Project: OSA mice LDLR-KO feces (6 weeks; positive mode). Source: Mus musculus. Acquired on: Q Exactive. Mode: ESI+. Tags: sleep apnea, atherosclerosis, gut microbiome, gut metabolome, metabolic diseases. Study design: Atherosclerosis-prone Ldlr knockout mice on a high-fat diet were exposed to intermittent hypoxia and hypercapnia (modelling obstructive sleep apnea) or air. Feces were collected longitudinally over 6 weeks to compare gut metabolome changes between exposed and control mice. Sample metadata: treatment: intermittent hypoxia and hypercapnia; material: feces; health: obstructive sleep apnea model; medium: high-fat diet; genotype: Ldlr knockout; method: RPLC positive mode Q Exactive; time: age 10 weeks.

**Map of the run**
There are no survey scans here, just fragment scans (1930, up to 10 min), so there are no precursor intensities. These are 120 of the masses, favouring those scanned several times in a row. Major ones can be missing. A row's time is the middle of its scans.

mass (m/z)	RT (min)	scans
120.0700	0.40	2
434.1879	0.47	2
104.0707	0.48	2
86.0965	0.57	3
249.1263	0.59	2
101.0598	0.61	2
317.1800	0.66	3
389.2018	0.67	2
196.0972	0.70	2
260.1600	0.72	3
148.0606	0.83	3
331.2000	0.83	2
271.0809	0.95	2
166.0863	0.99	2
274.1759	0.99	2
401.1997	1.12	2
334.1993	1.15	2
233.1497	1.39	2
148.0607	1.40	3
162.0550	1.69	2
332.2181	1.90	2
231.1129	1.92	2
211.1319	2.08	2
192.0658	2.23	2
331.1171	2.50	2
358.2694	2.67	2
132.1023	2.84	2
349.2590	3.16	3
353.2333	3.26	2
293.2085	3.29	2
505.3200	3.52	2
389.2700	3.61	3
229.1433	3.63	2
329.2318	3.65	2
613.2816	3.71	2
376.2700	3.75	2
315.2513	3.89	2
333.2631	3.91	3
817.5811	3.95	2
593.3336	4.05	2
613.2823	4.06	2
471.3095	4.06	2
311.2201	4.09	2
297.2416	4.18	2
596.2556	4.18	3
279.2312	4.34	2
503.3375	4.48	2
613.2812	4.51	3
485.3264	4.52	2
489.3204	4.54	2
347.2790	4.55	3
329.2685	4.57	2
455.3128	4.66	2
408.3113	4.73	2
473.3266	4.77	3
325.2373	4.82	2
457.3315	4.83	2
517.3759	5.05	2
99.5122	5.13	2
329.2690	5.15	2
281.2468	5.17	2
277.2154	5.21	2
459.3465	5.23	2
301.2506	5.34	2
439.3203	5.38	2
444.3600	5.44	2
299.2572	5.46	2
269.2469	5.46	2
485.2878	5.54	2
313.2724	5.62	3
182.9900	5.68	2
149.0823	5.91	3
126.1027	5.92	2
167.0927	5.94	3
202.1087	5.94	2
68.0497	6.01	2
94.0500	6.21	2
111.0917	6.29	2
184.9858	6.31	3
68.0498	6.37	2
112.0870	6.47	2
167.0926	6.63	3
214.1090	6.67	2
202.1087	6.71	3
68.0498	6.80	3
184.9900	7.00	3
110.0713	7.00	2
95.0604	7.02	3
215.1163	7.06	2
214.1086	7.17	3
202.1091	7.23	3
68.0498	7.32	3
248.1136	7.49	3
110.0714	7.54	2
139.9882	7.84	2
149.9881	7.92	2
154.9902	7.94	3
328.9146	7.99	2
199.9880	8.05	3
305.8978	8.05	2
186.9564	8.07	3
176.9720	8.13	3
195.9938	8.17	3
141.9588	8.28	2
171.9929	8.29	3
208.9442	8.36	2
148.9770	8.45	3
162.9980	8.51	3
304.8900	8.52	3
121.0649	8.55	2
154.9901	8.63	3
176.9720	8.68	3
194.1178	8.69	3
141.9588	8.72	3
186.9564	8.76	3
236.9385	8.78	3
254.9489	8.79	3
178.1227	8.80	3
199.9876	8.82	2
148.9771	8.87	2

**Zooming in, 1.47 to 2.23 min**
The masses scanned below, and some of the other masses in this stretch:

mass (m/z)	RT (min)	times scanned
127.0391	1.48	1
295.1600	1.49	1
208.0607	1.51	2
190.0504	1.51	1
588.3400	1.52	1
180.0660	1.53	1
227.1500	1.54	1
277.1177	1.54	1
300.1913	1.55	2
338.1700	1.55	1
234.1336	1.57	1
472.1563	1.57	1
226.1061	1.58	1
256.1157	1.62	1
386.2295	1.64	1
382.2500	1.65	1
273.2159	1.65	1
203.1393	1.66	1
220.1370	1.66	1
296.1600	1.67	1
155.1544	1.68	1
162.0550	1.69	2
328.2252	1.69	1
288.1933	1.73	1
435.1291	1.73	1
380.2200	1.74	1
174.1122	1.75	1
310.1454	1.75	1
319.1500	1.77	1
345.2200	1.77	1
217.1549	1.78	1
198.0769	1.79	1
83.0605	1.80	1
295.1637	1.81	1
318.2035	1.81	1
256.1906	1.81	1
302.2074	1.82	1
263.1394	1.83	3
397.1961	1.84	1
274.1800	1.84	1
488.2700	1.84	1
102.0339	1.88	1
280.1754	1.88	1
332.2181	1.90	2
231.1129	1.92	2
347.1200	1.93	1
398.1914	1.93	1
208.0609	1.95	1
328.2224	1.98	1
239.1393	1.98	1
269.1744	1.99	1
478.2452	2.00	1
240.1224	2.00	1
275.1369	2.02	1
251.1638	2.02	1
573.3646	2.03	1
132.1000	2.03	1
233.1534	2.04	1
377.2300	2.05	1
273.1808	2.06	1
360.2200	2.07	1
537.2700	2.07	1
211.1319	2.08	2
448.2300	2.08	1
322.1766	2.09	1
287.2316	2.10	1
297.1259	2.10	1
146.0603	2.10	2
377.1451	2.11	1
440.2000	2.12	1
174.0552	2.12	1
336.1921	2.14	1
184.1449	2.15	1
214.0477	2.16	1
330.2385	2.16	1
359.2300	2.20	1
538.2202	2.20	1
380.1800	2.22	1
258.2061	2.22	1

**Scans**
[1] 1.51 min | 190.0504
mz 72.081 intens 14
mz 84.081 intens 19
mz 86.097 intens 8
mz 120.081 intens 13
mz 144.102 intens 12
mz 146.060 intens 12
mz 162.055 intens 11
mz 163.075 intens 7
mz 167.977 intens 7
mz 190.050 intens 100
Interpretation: Best ion formula, uncertain: C10H8NO3+. This scan alone may not settle the call.

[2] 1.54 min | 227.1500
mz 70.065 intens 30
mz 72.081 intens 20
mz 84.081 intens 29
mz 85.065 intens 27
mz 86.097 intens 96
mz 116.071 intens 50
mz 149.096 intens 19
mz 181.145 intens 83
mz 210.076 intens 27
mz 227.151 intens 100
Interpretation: Best ion formula, uncertain: C10H19N4O2+. Estimated probability 0.69.
Annotated peaks:
227.151 = precursor
181.145 = C9H17N4+ loss of CH2O2
116.071 = C5H10NO2+ loss of C5H9N3
86.097 = C5H12N+ loss of C5H7N3O2
85.065 = C5H9O+ loss of C5H10N4O
84.081 = C5H10N+ loss of C5H9N3O2
72.081 = C4H10N+ loss of C6H9N3O2
70.065 = C4H8N+ loss of C6H11N3O2

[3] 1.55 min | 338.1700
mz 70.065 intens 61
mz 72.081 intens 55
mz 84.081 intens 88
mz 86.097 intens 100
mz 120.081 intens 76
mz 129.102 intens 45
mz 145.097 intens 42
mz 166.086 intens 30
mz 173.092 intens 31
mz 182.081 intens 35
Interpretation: Likely formula C16H23N3O5 ([M+H]+, ion C16H24N3O5+). Estimated probability 0.80.
Annotated peaks:
182.081 = C9H12NO3+ loss of C7H12N2O2
173.092 = C7H13N2O3+ loss of C9H11NO2
166.086 = C9H12NO2+ loss of C7H12N2O3
145.097 = C6H13N2O2+ loss of C10H11NO3
129.102 = C6H13N2O+
120.081 = C8H10N+
86.097 = C5H12N+
84.081 = C5H10N+
72.081 = C4H10N+
70.065 = C4H8N+
Structure candidates for C16H23N3O5 [M+H]+, most likely first:
Thr-Ala-Phe, CC(NC(=O)C(N)C(C)O)C(=O)NC(Cc1ccccc1)C(=O)O (21%)
other (79%)

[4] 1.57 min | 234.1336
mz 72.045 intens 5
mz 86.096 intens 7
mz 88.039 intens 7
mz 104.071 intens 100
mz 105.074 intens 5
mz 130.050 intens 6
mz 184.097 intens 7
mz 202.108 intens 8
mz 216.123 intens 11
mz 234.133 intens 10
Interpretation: Tentatively Methyl pantothenate, COC(=O)CCNC(=O)C(O)C(C)(C)CO (C10H19NO5, [M+H]+). Estimated probability 0.65. Class: Carboxylic acids and derivatives.
Annotated peaks:
234.133 = precursor
216.123 = C10H18NO4+ loss of H2O
202.108 = C9H16NO4+ loss of CH4O
184.097 = C9H14NO3+
130.050 = C5H8NO3+ loss of C5H12O2
104.071 = C4H10NO2+ loss of C6H10O3
88.039 = C3H6NO2+ loss of C7H14O3
86.096 = C5H12N+ loss of C5H8O5
72.045 = C3H6NO+ loss of C7H14O4
Structure candidates for C10H19NO5 [M+H]+, most likely first:
Methyl pantothenate, COC(=O)CCNC(=O)C(O)C(C)(C)CO (65%)
other (35%)

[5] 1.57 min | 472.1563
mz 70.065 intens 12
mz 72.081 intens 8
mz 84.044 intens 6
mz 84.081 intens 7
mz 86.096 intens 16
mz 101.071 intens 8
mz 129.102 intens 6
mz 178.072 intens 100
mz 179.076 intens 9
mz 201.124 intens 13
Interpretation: Tentatively 10-Formyldihydrofolate, Nc1nc2c(c(=O)[nH]1)N=C(CN(C=O)c1ccc(C(=O)NC(CCC(=O)O)C(=O)O)cc1)CN2 (C20H21N7O7, [M+H]+). Estimated probability 0.66. Class: Carboxylic acids and derivatives.
Annotated peaks:
129.102 = C6H13N2O+
101.071 = C4H9N2O+
86.096 = C5H12N+
84.081 = C5H10N+
84.044 = C4H6NO+
72.081 = C4H10N+
70.065 = C4H8N+
Structure candidates for C20H21N7O7 [M+H]+, most likely first:
10-Formyldihydrofolate, Nc1nc2c(c(=O)[nH]1)N=C(CN(C=O)c1ccc(C(=O)NC(CCC(=O)O)C(=O)O)cc1)CN2 (66%)
Nc1nc2c(c(=O)[nH]1)N=C(CNc1ccc(C(=O)NC(CCC(=O)OC=O)C(=O)O)cc1)CN2 (7%)
Nc1nc2c(c(=O)[nH]1)N(C=O)C(CNc1ccc(C(=O)NC(CCC(=O)O)C(=O)O)cc1)C=N2 (5%)
Nc1nc2c(c(=O)[nH]1)N=C(CNc1ccc(C(=O)N(C=O)C(CCC(=O)O)C(=O)O)cc1)CN2 (4%)
other (18%)

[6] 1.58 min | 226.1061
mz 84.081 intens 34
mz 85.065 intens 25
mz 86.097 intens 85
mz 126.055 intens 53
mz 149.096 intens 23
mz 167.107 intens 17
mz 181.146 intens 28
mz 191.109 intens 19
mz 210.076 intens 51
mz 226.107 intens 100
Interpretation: Fragments with one fitting formula: 86.097 C5H12N+, 84.081 C5H10N+. Ranked ion formulas (unconfirmed): C11H16NO4+ 0.17.

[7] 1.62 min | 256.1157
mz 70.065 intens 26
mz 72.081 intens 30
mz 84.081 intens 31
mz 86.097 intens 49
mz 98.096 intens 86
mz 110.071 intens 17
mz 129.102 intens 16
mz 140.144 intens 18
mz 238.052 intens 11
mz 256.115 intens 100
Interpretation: Elutes with scan 4, and together they fit one molecule, C10H19NO5, as [M+H]+ there and [M+Na]+ here. That would make the ion C10H19NNaO5+.
Annotated peaks:
256.115 = precursor
98.096 = C6H12N+ loss of C4H7NaO5
86.097 = C5H12N+ loss of C5H7NaO5
84.081 = C5H10N+ loss of C5H9NaO5
72.081 = C4H10N+ loss of C6H9NaO5
70.065 = C4H8N+ loss of C6H11NaO5
Structure candidates for C10H19NO5 [M+Na]+, most likely first:
Hopantenic acid, CC(C)(CO)C(O)C(=O)NCCCC(=O)O (45%)
other (55%)

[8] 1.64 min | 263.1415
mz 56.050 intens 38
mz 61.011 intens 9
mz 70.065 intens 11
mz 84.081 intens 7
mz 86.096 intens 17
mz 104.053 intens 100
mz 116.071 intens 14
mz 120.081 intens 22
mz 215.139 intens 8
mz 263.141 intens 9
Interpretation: [M+H]+ of Met-Leu (C11H22N2O3S); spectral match. CSCCC(N)C(=O)NC(CC(C)C)C(=O)O Regioisomers cannot be ruled out by MS2.
Annotated peaks:
263.141 = precursor
215.139 = C10H19N2O3+ loss of CH4S
120.081 = C8H10N+
116.071 = C5H10NO2+ loss of C6H13NOS
104.053 = C4H10NS+ loss of C7H13NO3
86.096 = C5H12N+ loss of C6H11NO3S
70.065 = C4H8N+ loss of C7H15NO3S
61.011 = C2H5S+
56.050 = C3H6N+

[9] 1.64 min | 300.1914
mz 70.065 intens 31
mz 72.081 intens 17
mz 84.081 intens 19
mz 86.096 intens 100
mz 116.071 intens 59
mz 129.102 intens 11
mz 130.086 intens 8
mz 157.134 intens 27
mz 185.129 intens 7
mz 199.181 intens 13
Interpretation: Likely formula C14H25N3O4 ([M+H]+, ion C14H26N3O4+). Estimated probability 0.96. Class: Carboxylic acids and derivatives.
Annotated peaks:
199.181 = C11H23N2O+ loss of C3H3NO3
185.129 = C9H17N2O2+ loss of C5H9NO2
157.134 = C8H17N2O+ loss of C6H9NO3
130.086 = C6H12NO2+ loss of C8H14N2O2
129.102 = C6H13N2O+ loss of C8H13NO3
116.071 = C5H10NO2+ loss of C9H16N2O2
86.096 = C5H12N+
84.081 = C5H10N+
72.081 = C4H10N+
70.065 = C4H8N+
Structure candidates for C14H25N3O4 [M+H]+, most likely first:
Ala-Ile-Pro, CCC(C)C(NC(=O)C(C)N)C(=O)N1CCCC1C(=O)O (50%)
Ala-Leu-Pro, CC(C)CC(NC(=O)C(C)N)C(=O)N1CCCC1C(=O)O (4%)
Leu-Ala-Pro, CC(C)CC(N)C(=O)NC(C)C(=O)N1CCCC1C(=O)O (3%)
other (43%)

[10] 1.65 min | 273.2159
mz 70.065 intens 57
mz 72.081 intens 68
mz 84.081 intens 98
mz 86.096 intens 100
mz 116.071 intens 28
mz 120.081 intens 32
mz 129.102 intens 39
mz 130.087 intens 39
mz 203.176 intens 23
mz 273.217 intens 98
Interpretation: Best ion formula, uncertain: C14H29N2O3+. Estimated probability 0.55.
Annotated peaks:
273.217 = precursor
203.176 = C10H23N2O2+ loss of C4H6O
130.087 = C6H12NO2+ loss of C8H17NO
129.102 = C6H13N2O+ loss of C8H16O2
120.081 = C8H10N+
116.071 = C5H10NO2+ loss of C9H19NO
86.096 = C5H12N+ loss of C9H17NO3
84.081 = C5H10N+ loss of C9H19NO3
72.081 = C4H10N+
70.065 = C4H8N+

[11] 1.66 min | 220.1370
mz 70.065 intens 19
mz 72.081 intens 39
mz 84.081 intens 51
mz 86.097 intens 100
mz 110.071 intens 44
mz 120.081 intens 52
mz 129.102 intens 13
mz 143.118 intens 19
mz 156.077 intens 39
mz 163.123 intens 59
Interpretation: Fragments with one fitting formula: 86.097 C5H12N+, 84.081 C5H10N+, 72.081 C4H10N+, 70.065 C4H8N+.

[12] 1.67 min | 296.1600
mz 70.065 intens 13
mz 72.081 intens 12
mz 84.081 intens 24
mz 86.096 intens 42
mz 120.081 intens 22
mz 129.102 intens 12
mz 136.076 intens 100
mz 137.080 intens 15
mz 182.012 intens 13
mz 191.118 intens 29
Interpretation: Fragments with one fitting formula: 120.081 C8H10N+, 86.096 C5H12N+, 84.081 C5H10N+, 72.081 C4H10N+, 70.065 C4H8N+. Ranked ion formulas (unconfirmed): C14H22N3O4+ 0.27.

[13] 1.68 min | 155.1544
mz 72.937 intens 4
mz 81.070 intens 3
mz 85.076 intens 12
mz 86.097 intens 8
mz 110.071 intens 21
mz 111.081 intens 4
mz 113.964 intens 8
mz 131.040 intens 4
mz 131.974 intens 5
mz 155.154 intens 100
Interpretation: Fragments with one fitting formula: 86.097 C5H12N+, 85.076 C4H9N2+, 81.070 C6H9+.

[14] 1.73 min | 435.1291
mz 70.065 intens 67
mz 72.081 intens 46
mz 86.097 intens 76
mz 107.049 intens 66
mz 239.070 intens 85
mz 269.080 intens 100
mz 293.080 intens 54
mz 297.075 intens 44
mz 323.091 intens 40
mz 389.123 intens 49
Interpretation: Mass differences fit CH2O2 to 389.123. Fragments with one fitting formula: 86.097 C5H12N+, 72.081 C4H10N+, 70.065 C4H8N+. Ranked ion formulas (unconfirmed): C22H19N4O6+ 0.15.

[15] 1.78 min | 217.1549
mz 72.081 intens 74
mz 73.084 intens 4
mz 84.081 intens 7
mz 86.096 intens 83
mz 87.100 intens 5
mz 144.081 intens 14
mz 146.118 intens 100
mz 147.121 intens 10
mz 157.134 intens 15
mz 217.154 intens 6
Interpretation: Likely formula C10H20N2O3 ([M+H]+, ion C10H21N2O3+). Estimated probability 1.00. Class: Carboxylic acids and derivatives.
Annotated peaks:
217.154 = precursor
157.134 = C8H17N2O+ loss of C2H4O2
146.118 = C7H16NO2+ loss of C3H5NO
86.096 = C5H12N+ loss of C5H9NO3
84.081 = C5H10N+ loss of C5H11NO3
72.081 = C4H10N+ loss of C6H11NO3
Structure candidates for C10H20N2O3 [M+H]+, most likely first:
Valylvaline, CC(C)C(N)C(=O)NC(C(=O)O)C(C)C (17%)
other (83%)

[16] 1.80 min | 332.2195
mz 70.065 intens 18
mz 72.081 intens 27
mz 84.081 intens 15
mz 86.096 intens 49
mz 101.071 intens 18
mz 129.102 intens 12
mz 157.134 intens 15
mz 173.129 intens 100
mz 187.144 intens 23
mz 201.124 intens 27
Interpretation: Likely formula C15H29N3O5 ([M+H]+, ion C15H30N3O5+). Estimated probability 0.95.
Annotated peaks:
201.124 = C9H17N2O3+ loss of C6H13NO2
187.144 = C9H19N2O2+ loss of C6H11NO3
173.129 = C8H17N2O2+ loss of C7H13NO3
157.134 = C8H17N2O+ loss of C7H13NO4
129.102 = C6H13N2O+
101.071 = C4H9N2O+
86.096 = C5H12N+
84.081 = C5H10N+
72.081 = C4H10N+
70.065 = C4H8N+
Structure candidates for C15H29N3O5 [M+H]+, most likely first:
Thr-Val-Leu, CC(C)CC(NC(=O)C(NC(=O)C(N)C(C)O)C(C)C)C(=O)O (20%)
Thr-Val-Ile, CCC(C)C(NC(=O)C(NC(=O)C(N)C(C)O)C(C)C)C(=O)O (14%)
other (66%)

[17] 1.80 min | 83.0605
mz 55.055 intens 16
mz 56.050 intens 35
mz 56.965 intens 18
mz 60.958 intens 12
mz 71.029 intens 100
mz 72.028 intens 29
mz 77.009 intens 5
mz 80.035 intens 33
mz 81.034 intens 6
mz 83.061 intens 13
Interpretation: Best ion formula, uncertain: C4H7N2+. The call may need more than this one scan. Some main peaks are unassigned, so the spectrum may be mixed.

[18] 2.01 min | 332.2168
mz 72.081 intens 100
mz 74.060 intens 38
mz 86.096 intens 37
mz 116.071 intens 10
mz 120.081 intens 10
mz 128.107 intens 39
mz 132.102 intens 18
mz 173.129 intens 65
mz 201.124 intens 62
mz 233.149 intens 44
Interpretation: Likely formula C15H29N3O5 ([M+H]+, ion C15H30N3O5+). Estimated probability 1.00. Class: Polypeptides.
Annotated peaks:
233.149 = C10H21N2O4+ loss of C5H9NO
201.124 = C9H17N2O3+ loss of C6H13NO2
173.129 = C8H17N2O2+ loss of C7H13NO3
132.102 = C6H14NO2+
128.107 = C7H14NO+
120.081 = C8H10N+
116.071 = C5H10NO2+
86.096 = C5H12N+
74.060 = C3H8NO+
72.081 = C4H10N+
Structure candidates for C15H29N3O5 [M+H]+, most likely first:
Val-Thr-Leu, CC(C)CC(NC(=O)C(NC(=O)C(N)C(C)C)C(C)O)C(=O)O (13%)
Val-Thr-Ile, CCC(C)C(NC(=O)C(NC(=O)C(N)C(C)C)C(C)O)C(=O)O (5%)
other (82%)

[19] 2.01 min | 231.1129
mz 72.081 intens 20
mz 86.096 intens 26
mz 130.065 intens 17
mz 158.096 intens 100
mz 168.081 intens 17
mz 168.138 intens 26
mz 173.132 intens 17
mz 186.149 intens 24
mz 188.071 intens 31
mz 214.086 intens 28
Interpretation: [M+H]+ of C13H14N2O2. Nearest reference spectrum Tetrahydroharman-3-carboxylic acid, CC1NC(C(=O)O)Cc2c1[nH]c1ccccc21; the fit is partial, so an isomer is as likely. Belongs to Alkaloids and derivatives / Harmala alkaloids.
Annotated peaks:
214.086 = C13H12NO2+ loss of NH3
188.071 = C11H10NO2+ loss of C2H5N
168.081 = C12H10N+ loss of CH5NO2
158.096 = C11H12N+ loss of C2H3NO2
130.065 = C9H8N+ loss of C4H7NO2

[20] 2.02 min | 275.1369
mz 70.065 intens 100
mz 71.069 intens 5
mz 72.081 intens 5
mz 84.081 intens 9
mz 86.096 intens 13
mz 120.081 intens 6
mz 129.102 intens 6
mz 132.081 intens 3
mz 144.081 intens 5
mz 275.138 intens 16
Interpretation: Composition C15H19N2O3+; not identified further. Estimated probability 1.00. Class: Carboxylic acids and derivatives.
Annotated peaks:
275.138 = precursor
144.081 = C10H10N+ loss of C5H9NO3
129.102 = C6H13N2O+ loss of C9H6O2
120.081 = C8H10N+ loss of C7H9NO3
86.096 = C5H12N+ loss of C10H7NO3
84.081 = C5H10N+ loss of C10H9NO3
72.081 = C4H10N+
70.065 = C4H8N+

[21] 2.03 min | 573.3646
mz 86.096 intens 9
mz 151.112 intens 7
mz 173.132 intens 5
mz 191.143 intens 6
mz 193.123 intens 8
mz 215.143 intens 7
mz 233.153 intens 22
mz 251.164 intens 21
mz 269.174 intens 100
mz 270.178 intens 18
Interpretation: Composition C30H53O10+; not identified further. Estimated probability 0.95.
Annotated peaks:
269.174 = C15H25O4+
251.164 = C15H23O3+
233.153 = C15H21O2+
215.143 = C15H19O+
193.123 = C12H17O2+
191.143 = C13H19O+
173.132 = C13H17+
151.112 = C10H15O+

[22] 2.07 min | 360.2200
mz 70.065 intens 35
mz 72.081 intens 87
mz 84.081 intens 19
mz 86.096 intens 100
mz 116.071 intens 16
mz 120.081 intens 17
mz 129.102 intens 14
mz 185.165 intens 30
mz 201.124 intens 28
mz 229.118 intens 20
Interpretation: Fragments with one fitting formula: 120.081 C8H10N+, 116.071 C5H10NO2+, 86.096 C5H12N+, 84.081 C5H10N+, 72.081 C4H10N+, 70.065 C4H8N+.

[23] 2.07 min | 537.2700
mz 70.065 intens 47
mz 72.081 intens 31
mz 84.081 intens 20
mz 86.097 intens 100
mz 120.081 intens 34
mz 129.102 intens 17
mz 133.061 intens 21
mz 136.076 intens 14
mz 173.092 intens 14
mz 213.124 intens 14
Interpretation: Fragments with one fitting formula: 120.081 C8H10N+, 86.097 C5H12N+, 84.081 C5H10N+, 72.081 C4H10N+, 70.065 C4H8N+.

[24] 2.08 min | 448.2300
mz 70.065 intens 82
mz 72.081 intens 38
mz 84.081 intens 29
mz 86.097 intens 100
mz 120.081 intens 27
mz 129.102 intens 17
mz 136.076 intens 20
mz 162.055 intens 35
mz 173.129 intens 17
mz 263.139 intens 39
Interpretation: Fragments with one fitting formula: 120.081 C8H10N+, 86.097 C5H12N+, 84.081 C5H10N+, 72.081 C4H10N+, 70.065 C4H8N+. Ranked ion formulas (unconfirmed): C19H34N3O9+ 0.09.

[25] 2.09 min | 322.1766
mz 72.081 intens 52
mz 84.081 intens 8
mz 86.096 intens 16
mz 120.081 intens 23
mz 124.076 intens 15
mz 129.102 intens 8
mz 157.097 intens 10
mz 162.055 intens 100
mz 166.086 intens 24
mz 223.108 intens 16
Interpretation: [M+H]+ of C16H23N3O4; a weak lead is Val-Gly-Phe, CC(C)C(N)C(=O)NCC(=O)NC(Cc1ccccc1)C(=O)O or something close to it. Estimated probability 0.50.
Annotated peaks:
223.108 = C11H15N2O3+ loss of C5H9NO
166.086 = C9H12NO2+ loss of C7H12N2O2
162.055 = C9H8NO2+ loss of C7H16N2O2
157.097 = C7H13N2O2+ loss of C9H11NO2
129.102 = C6H13N2O+ loss of C10H11NO3
124.076 = C7H10NO+ loss of C9H14N2O3
120.081 = C8H10N+
86.096 = C5H12N+
84.081 = C5H10N+
72.081 = C4H10N+
Structure candidates for C16H23N3O4 [M+H]+, most likely first:
Val-Gly-Phe, CC(C)C(N)C(=O)NCC(=O)NC(Cc1ccccc1)C(=O)O (33%)
other (67%)

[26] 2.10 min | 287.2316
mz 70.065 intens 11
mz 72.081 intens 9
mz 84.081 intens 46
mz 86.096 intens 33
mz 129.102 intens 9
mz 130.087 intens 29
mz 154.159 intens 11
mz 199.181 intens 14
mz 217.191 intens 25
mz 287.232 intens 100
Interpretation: Likely formula C15H30N2O3 ([M+H]+, ion C15H31N2O3+). Estimated probability 0.83. Class: Carboxylic acids and derivatives.
Annotated peaks:
287.232 = precursor
217.191 = C11H25N2O2+ loss of C4H6O
199.181 = C11H23N2O+ loss of C4H8O2
154.159 = C10H20N+ loss of C5H11NO3
130.087 = C6H12NO2+ loss of C9H19NO
129.102 = C6H13N2O+ loss of C9H18O2
86.096 = C5H12N+
84.081 = C5H10N+
72.081 = C4H10N+
70.065 = C4H8N+

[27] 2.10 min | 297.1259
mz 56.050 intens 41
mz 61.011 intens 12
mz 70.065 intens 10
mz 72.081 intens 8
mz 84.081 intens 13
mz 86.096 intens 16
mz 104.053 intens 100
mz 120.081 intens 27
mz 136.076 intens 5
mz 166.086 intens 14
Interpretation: [M+H]+, C14H20N2O3S, CSCCC(N)C(=O)NC(Cc1ccccc1)C(=O)O, H-Met-Phe-OH [level 2]. Class: Carboxylic acids and derivatives.
Annotated peaks:
166.086 = C9H12NO2+ loss of C5H9NOS
120.081 = C8H10N+ phenylalanine immonium
104.053 = C4H10NS+ loss of C10H11NO3
86.096 = C5H12N+
84.081 = C5H10N+
72.081 = C4H10N+
70.065 = C4H8N+
61.011 = C2H5S+
56.050 = C3H6N+

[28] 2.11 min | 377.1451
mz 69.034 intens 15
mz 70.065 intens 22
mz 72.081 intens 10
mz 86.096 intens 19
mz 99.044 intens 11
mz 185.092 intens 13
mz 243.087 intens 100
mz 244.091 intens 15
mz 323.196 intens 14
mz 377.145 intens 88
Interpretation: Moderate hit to Riboflavin, c1(C)cc2c(cc1C)nc1c(O)nc(=O)nc-1n2CC(O)C(O)C(O)CO; C17H20N4O6 as [M+H]+. The formula is firmer than the structure. (Organoheterocyclic compounds > Pteridines and derivatives).
Annotated peaks:
377.145 = precursor
99.044 = C5H7O2+
69.034 = C4H5O+

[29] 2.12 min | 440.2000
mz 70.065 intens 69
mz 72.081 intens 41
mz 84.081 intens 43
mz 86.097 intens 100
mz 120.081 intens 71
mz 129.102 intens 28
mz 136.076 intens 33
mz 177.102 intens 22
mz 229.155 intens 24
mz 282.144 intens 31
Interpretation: Fragments with one fitting formula: 120.081 C8H10N+, 86.097 C5H12N+, 84.081 C5H10N+, 72.081 C4H10N+, 70.065 C4H8N+. Ranked ion formulas (unconfirmed): C24H30N3O3S+ 0.37.

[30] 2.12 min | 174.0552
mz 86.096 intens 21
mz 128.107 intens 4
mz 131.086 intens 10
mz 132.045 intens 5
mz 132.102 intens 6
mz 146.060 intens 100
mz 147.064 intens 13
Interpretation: Composition C10H8NO2+; not identified further. Estimated probability 0.99.
Annotated peaks:
146.060 = C9H8NO+ loss of CO
132.045 = C8H6NO+ loss of C2H2O
Structure candidates, most likely first:
N-Phenylmaleimide, O=C1C=CC(=O)N1c1ccccc1 as [M+H]+ (9%)
(2-oxo-2,3-dihydro-1H-indol-3-yl)acetic acid, O=C(O)CC1C(O)=Nc2ccccc21 as [M+H-H2O]+ (6%)
other (85%)

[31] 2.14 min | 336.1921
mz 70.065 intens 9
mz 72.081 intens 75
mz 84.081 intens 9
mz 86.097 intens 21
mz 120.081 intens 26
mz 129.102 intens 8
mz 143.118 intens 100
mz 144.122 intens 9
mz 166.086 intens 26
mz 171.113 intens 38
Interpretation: [M+H]+ of C17H25N3O4; a weak lead is Ala-Val-Phe, CC(N)C(=O)NC(C(=O)NC(Cc1ccccc1)C(=O)O)C(C)C or something close to it. Estimated probability 0.53. Class: Polypeptides.
Annotated peaks:
171.113 = C8H15N2O2+ loss of C9H11NO2
166.086 = C9H12NO2+ loss of C8H14N2O2
143.118 = C7H15N2O+ loss of C10H11NO3
129.102 = C6H13N2O+
120.081 = C8H10N+
86.097 = C5H12N+
84.081 = C5H10N+
72.081 = C4H10N+
70.065 = C4H8N+
Structure candidates for C17H25N3O4 [M+H]+, most likely first:
Ala-Val-Phe, CC(N)C(=O)NC(C(=O)NC(Cc1ccccc1)C(=O)O)C(C)C (25%)
Val-Ala-Phe, CC(NC(=O)C(N)C(C)C)C(=O)NC(Cc1ccccc1)C(=O)O (7%)
other (68%)

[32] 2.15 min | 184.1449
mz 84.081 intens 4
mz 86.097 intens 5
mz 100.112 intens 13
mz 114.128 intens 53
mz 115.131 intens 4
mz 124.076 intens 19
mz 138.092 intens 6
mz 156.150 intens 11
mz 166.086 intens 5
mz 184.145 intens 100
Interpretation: Best ion formula, uncertain: C9H18N3O+. Estimated probability 0.53.
Annotated peaks:
184.145 = precursor
156.150 = C8H18N3+ loss of CO
138.092 = C8H12NO+ loss of CH6N2
124.076 = C7H10NO+ loss of C2H8N2
114.128 = C7H16N+ loss of C2H2N2O
100.112 = C6H14N+ loss of C3H4N2O
86.097 = C5H12N+ loss of C4H6N2O
84.081 = C5H10N+ loss of C4H8N2O
Structure candidates for C9H17N3O [M+H]+, most likely first:
CCCCCC1C(=O)N=C(N)N1C (in silico) (12%)
other (88%)

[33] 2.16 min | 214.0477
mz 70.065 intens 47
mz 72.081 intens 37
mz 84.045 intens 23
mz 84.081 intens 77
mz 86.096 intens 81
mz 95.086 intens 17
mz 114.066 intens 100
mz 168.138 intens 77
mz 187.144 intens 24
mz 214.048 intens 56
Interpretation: Best ion formula, uncertain: C10H9NNaO3+. This ion alone may not settle the call. Some main peaks are unassigned, so the spectrum may be mixed.

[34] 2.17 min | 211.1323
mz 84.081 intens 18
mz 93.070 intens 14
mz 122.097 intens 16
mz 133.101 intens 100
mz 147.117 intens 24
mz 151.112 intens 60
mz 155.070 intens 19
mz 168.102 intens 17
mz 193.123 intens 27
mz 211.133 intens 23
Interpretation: Mass differences fit H2O to 193.123, C4H8 to 155.070, C2H4O2 to 151.112, CH2O2 + H2O to 147.117. Fragments with one fitting formula: 147.117 C11H15+, 133.101 C10H13+, 93.070 C7H9+.

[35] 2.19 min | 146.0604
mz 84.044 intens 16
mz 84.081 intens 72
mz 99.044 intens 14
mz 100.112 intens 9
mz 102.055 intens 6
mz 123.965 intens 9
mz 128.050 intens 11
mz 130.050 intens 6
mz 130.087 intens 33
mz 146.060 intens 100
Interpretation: Best ion formula, uncertain: C9H8NO+.

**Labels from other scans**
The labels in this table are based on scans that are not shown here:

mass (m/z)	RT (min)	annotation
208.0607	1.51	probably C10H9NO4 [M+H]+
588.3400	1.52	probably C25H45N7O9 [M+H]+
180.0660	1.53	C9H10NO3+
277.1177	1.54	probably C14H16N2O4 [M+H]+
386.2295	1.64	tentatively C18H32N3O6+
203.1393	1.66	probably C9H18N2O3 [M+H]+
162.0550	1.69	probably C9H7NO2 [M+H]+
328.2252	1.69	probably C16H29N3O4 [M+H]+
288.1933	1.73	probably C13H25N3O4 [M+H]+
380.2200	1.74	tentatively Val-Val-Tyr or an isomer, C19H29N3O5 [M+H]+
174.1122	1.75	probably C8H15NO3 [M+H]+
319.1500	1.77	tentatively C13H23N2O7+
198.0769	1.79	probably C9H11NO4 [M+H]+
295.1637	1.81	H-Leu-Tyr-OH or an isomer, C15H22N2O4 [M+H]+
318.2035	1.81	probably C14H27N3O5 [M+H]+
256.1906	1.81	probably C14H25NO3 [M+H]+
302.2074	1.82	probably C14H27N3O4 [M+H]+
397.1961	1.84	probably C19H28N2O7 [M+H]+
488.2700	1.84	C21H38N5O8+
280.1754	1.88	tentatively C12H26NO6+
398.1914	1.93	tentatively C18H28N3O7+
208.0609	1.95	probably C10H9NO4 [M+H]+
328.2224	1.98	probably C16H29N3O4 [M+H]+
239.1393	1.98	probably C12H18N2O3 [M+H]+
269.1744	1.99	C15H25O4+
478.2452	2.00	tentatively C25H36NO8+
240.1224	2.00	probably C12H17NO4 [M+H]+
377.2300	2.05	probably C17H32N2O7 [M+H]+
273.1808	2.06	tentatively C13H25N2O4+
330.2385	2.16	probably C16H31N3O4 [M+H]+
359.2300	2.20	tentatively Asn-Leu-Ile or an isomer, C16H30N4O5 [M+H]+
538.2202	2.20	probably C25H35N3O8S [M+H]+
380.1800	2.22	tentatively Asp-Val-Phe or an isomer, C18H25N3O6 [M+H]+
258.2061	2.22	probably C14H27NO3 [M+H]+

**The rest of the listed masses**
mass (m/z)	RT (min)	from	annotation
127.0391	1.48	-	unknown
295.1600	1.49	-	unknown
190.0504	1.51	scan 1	tentatively C10H8NO3+
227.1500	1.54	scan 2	tentatively C10H19N4O2+
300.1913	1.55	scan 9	probably C14H25N3O4 [M+H]+
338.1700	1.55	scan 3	probably C16H23N3O5 [M+H]+
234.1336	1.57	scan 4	tentatively Methyl pantothenate, C10H19NO5 [M+H]+
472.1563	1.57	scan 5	tentatively 10-Formyldihydrofolate, C20H21N7O7 [M+H]+
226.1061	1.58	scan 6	unknown
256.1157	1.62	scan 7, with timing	probably [M+Na]+ of the molecule that gives 234.1336 (tentatively Methyl pantothenate)
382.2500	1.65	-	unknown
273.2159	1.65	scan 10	tentatively C14H29N2O3+
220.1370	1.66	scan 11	unknown
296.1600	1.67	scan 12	unknown
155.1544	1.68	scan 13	unknown
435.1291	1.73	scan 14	unknown
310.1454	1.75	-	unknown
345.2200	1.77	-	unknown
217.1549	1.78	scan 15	probably C10H20N2O3 [M+H]+
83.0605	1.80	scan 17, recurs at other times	tentatively C4H7N2+ (the spectrum may be mixed) (perhaps background, or a peak's tail)
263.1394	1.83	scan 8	putatively Met-Leu or an isomer, C11H22N2O3S [M+H]+
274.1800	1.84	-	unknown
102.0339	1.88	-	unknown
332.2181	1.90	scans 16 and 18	probably C15H29N3O5 [M+H]+
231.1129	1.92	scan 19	tentatively Tetrahydroharman-3-carboxylic acid or an isomer, C13H14N2O2 [M+H]+
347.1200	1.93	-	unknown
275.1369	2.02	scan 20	C15H19N2O3+
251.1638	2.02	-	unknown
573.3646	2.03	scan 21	C30H53O10+
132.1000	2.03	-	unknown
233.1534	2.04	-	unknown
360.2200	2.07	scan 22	unknown
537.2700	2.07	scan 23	unknown
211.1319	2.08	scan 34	unknown
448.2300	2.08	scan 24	unknown
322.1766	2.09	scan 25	tentatively Val-Gly-Phe or an isomer, C16H23N3O4 [M+H]+
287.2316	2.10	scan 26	probably C15H30N2O3 [M+H]+
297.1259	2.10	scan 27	putatively H-Met-Phe-OH, C14H20N2O3S [M+H]+
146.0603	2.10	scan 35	tentatively C9H8NO+
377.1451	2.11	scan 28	tentatively Riboflavin or an isomer, C17H20N4O6 [M+H]+
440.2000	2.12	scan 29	unknown
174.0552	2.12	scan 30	C10H8NO2+
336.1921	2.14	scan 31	tentatively Ala-Val-Phe or an isomer, C17H25N3O4 [M+H]+
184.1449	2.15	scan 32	tentatively C9H18N3O+
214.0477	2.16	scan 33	tentatively C10H9NNaO3+ (the spectrum may be mixed)

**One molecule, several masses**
- At 1.57 min, 2 masses probably come from one molecule, tentatively Methyl pantothenate (C10H19NO5): 234.1336 [M+H]+ and 256.1157 [M+Na]+.